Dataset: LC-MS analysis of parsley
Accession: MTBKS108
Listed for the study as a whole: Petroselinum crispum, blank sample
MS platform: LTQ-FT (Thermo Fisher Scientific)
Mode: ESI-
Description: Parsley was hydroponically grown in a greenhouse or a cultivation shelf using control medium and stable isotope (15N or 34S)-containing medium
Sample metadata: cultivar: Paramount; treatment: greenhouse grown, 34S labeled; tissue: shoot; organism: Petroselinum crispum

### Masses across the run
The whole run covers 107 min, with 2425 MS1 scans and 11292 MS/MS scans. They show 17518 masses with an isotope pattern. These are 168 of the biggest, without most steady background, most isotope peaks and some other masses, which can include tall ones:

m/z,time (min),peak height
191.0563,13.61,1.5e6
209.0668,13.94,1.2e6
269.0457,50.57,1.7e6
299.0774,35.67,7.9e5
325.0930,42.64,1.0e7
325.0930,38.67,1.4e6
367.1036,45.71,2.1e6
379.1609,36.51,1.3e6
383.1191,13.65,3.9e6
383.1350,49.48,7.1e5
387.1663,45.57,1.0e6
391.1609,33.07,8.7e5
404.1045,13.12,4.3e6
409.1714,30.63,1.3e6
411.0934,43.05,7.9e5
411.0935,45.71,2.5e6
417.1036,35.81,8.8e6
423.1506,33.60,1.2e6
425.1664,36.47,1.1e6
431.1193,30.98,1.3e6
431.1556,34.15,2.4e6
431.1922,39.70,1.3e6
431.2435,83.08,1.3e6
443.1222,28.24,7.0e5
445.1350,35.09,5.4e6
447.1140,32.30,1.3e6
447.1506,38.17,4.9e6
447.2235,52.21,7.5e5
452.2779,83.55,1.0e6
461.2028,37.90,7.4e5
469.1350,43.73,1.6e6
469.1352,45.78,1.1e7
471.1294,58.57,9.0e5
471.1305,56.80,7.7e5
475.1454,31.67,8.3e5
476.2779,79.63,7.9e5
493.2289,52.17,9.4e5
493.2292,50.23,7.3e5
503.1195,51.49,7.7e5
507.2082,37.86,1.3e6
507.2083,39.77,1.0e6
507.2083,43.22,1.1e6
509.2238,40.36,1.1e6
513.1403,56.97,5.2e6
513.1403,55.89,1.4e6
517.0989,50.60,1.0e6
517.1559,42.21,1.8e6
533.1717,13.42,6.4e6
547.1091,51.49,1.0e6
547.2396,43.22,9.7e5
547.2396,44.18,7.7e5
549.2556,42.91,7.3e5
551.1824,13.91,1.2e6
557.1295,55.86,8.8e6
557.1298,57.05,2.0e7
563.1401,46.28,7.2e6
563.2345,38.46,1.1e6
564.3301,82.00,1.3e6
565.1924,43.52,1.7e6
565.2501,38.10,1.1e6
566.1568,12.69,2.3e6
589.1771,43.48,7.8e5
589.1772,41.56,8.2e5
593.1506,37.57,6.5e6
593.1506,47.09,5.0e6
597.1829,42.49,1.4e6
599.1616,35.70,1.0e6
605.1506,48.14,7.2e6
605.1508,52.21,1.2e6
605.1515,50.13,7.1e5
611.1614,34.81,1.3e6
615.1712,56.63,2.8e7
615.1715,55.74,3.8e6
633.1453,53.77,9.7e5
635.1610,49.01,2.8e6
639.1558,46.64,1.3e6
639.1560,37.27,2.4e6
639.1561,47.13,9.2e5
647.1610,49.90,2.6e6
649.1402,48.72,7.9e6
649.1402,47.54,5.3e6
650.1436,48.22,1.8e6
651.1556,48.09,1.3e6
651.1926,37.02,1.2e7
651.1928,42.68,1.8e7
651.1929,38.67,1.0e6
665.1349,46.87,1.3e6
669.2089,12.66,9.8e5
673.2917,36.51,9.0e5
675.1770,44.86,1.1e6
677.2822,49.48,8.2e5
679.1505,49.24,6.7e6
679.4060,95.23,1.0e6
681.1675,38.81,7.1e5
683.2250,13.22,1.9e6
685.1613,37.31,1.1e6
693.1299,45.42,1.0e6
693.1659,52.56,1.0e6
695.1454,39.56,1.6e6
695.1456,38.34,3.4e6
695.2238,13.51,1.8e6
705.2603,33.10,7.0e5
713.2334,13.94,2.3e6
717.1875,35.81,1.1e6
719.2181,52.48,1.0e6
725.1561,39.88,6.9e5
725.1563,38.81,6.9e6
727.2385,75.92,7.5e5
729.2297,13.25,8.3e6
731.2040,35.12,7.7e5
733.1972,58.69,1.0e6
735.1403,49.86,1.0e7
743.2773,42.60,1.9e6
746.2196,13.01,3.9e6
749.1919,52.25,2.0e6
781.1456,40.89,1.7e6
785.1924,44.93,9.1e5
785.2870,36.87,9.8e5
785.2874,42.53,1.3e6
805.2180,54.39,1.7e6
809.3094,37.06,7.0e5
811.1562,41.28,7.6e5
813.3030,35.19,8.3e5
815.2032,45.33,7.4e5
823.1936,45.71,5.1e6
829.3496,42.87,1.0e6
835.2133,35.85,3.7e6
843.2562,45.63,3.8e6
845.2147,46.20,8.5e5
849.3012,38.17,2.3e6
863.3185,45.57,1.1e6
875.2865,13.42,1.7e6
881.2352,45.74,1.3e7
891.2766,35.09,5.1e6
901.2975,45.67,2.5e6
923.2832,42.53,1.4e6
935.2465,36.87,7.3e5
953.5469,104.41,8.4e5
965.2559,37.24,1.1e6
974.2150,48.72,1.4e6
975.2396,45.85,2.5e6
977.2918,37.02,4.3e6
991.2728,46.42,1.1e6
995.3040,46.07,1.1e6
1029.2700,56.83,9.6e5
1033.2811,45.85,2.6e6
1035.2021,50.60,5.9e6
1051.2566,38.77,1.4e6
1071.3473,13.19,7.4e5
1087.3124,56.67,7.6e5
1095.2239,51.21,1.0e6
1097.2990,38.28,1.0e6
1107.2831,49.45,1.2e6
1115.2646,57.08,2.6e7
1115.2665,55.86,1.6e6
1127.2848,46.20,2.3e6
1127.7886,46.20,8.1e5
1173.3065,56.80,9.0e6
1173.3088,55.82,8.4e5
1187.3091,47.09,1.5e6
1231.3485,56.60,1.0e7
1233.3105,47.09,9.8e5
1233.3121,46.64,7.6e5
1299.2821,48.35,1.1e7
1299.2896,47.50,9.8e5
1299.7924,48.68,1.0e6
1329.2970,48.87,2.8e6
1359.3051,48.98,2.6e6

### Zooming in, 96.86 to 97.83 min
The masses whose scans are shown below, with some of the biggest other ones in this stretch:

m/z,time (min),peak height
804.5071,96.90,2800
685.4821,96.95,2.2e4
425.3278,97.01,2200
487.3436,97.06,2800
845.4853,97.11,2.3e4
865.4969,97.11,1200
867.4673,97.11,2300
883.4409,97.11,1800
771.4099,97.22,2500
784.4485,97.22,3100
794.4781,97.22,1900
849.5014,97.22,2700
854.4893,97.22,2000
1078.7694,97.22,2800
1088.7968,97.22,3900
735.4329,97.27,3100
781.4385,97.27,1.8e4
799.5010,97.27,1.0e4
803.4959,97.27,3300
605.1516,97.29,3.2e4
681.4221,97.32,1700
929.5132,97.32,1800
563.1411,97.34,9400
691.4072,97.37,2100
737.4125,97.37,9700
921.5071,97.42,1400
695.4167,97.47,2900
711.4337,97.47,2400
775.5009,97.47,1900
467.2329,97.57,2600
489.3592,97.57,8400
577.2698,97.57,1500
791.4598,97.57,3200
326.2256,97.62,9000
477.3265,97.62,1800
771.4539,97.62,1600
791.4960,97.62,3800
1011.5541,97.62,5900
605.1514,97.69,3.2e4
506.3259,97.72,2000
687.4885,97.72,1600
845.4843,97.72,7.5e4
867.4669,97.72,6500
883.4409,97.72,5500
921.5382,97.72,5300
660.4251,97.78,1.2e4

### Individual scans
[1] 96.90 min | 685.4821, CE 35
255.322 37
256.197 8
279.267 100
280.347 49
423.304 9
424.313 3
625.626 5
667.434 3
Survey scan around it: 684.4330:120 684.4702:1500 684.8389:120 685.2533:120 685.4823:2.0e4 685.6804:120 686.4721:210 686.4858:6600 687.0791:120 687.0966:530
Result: The ion is C38H70O8P-. A better scan would help confirm this.

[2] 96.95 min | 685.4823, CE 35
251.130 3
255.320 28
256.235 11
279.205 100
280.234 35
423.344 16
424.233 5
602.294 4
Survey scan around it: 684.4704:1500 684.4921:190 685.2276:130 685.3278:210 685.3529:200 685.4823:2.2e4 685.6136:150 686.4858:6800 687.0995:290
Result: The ion is C38H70O8P-. A better scan would help confirm this. Some main peaks are unassigned, so the spectrum may be mixed.

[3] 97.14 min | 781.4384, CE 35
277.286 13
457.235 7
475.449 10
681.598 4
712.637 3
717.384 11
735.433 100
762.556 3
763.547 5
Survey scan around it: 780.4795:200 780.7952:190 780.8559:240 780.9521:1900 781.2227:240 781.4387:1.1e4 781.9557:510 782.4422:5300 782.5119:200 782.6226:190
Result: Tentative composition C41H65O14-.
Fragment ions:
717.384: C39H57O12-
735.433: C40H63O12- (CH2O2 lost)

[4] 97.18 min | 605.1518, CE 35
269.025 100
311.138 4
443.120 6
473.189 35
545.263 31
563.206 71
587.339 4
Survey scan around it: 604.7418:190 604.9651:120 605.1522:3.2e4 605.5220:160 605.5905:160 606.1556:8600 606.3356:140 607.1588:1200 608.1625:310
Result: Tentative composition C28H29O15-. Some main peaks are unassigned, so the spectrum may be mixed.

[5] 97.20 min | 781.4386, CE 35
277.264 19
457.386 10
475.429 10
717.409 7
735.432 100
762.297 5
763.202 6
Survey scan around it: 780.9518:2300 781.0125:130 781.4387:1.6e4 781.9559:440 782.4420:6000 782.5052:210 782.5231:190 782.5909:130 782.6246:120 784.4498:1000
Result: Tentative composition C41H65O14-.
Fragment ions:
457.386: C34H49-
475.429: C35H55-
717.409: C36H61O14- (C5H4 lost)
735.432: C40H63O12- (CH2O2 lost)

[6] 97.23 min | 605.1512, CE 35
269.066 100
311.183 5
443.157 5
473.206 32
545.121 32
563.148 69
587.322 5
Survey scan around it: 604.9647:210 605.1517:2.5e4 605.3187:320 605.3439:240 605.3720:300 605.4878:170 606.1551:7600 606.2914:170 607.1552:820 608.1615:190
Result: Tentative composition C28H29O15-. Some main peaks are unassigned, so the spectrum may be mixed.

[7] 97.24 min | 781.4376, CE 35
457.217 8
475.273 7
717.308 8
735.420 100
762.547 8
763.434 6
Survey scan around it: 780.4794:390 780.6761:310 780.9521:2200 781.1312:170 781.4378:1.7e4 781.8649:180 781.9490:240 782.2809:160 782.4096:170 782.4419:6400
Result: Tentative composition C41H65O14-. A better scan would help confirm this. Some main peaks are unassigned, so the spectrum may be mixed.

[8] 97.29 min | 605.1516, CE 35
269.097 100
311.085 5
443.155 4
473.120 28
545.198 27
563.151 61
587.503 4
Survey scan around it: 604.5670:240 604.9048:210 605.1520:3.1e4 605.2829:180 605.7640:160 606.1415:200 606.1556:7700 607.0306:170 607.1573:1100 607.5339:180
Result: The ion is C28H29O15-. A better scan would help confirm this.

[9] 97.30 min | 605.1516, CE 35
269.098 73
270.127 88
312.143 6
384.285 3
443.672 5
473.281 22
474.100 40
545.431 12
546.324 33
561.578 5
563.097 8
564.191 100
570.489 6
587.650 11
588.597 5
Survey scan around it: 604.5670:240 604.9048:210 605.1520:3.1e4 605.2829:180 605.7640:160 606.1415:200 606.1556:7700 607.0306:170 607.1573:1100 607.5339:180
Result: Tentative composition C28H29O15-.
Fragment ions:
269.098: C20H13O-
270.127: C17H18O3-•
474.100: C19H22O14-•

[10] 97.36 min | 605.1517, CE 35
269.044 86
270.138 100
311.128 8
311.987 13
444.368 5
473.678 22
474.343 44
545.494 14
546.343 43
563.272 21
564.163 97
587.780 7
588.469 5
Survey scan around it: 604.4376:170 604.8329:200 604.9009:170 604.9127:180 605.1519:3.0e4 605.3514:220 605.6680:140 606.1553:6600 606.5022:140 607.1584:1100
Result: The ion is C28H29O15-. A better scan would help confirm this. Some main peaks are unassigned, so the spectrum may be mixed.

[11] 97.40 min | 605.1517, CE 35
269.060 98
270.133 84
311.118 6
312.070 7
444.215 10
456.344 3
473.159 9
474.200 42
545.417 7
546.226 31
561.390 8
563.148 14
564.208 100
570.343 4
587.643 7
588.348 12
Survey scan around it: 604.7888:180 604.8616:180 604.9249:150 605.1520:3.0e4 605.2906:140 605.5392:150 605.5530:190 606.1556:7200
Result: The ion is C28H29O15-. A better scan would help confirm this. Some main peaks are unassigned, so the spectrum may be mixed.

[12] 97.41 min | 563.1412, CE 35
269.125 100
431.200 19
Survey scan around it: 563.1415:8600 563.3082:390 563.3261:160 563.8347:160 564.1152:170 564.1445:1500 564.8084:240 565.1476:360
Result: Tentative composition C26H27O14-. A better scan would help confirm this.

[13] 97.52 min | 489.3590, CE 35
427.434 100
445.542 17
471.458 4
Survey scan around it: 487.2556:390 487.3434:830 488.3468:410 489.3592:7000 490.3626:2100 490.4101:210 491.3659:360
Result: The ion is C30H49O5-. A better scan would help confirm this. Some main peaks are unassigned, so the spectrum may be mixed.

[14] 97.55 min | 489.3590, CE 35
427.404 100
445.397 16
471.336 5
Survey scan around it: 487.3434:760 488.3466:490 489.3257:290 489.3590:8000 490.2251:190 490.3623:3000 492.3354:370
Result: The ion is C30H49O5-. A better scan would help confirm this. Some main peaks are unassigned, so the spectrum may be mixed.

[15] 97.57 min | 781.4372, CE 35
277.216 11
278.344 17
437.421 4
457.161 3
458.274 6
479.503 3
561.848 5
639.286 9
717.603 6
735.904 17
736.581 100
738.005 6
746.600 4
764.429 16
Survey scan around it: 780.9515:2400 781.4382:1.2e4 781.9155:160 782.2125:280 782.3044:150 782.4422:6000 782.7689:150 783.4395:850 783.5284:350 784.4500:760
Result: The ion is C41H65O14-. A better scan would help confirm this. Some main peaks are unassigned, so the spectrum may be mixed.

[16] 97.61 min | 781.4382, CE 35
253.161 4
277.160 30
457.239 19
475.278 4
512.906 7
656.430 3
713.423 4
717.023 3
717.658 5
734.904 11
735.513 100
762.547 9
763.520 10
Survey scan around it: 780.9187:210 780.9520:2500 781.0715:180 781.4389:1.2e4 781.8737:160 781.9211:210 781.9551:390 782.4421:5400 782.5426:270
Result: Tentative composition C41H65O14-. Some main peaks are unassigned, so the spectrum may be mixed.

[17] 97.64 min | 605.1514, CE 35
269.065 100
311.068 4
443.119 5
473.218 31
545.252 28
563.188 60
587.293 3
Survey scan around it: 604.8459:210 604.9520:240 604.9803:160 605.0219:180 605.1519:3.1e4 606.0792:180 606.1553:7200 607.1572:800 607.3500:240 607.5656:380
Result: The ion is C28H29O15-. A better scan would help confirm this. Some main peaks are unassigned, so the spectrum may be mixed.

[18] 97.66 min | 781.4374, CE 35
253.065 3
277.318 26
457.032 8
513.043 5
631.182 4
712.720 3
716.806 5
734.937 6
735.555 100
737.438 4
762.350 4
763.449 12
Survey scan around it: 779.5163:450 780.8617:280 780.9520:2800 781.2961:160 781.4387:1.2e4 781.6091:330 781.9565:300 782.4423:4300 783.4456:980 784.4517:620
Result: The ion is C41H65O14-. A better scan would help confirm this. Some main peaks are unassigned, so the spectrum may be mixed.

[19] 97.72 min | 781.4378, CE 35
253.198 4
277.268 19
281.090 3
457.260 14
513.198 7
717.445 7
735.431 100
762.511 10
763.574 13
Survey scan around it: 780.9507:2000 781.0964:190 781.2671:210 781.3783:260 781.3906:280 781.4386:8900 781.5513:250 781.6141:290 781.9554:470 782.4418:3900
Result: The ion is C41H65O14-.
Fragment ions:
457.260: C27H37O6-
513.198: C24H33O12-
735.431: C40H63O12- (CH2O2 lost)

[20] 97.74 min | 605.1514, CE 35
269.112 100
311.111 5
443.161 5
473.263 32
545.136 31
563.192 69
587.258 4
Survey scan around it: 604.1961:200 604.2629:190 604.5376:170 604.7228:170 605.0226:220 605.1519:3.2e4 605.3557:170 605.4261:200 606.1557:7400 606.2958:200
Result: The ion is C28H29O15-. A better scan would help confirm this. Some main peaks are unassigned, so the spectrum may be mixed.

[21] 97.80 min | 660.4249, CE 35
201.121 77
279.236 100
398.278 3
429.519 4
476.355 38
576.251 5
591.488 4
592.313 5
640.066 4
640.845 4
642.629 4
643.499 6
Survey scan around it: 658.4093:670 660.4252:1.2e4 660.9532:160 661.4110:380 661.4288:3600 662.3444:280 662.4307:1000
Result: Tentative composition C34H63NO9P-. Some main peaks are unassigned, so the spectrum may be mixed.

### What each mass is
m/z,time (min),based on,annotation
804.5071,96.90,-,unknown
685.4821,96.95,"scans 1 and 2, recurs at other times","probably C38H70O8P- (perhaps background, or a peak's tail)"
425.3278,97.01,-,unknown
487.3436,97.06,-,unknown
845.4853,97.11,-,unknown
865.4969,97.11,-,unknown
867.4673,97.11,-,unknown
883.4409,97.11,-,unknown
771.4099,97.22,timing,probably [M+Cl]- of the molecule that gives 781.4385 (tentatively C40H64O12)
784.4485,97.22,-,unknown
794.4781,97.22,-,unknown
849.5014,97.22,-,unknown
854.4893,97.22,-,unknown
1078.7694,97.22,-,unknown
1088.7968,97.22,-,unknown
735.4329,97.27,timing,probably [M-H]- of the molecule that gives 781.4385 (tentatively C40H64O12)
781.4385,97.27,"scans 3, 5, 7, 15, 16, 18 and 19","tentatively C41H65O14-, which with 735.4329 and 771.4099 fits [M+HCOO]- of C40H64O12"
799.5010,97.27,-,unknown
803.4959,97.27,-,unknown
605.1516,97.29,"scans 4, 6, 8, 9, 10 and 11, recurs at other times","tentatively C28H29O15- (the spectrum may be mixed) (perhaps background, or a peak's tail)"
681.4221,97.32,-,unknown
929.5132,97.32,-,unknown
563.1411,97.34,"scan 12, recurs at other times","tentatively C26H27O14- (perhaps background, or a peak's tail)"
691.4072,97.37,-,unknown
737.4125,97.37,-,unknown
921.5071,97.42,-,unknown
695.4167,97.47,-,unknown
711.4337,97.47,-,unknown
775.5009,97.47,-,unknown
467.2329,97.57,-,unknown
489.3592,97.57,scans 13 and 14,probably C30H49O5- (the spectrum may be mixed)
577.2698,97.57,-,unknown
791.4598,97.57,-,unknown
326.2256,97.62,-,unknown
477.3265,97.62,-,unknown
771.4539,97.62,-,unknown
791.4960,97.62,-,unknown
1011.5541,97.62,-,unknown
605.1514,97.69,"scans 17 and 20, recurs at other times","probably C28H29O15- (the spectrum may be mixed) (perhaps background, or a peak's tail)"
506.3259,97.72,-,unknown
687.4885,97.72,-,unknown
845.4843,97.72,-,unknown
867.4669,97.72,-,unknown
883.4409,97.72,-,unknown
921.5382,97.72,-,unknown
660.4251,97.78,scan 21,tentatively C34H63NO9P- (the spectrum may be mixed)

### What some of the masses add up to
- At 97.27 min, 3 masses probably come from one molecule, C40H64O12: 781.4385 [M+HCOO]-, 735.4329 [M-H]- and 771.4099 [M+Cl]-.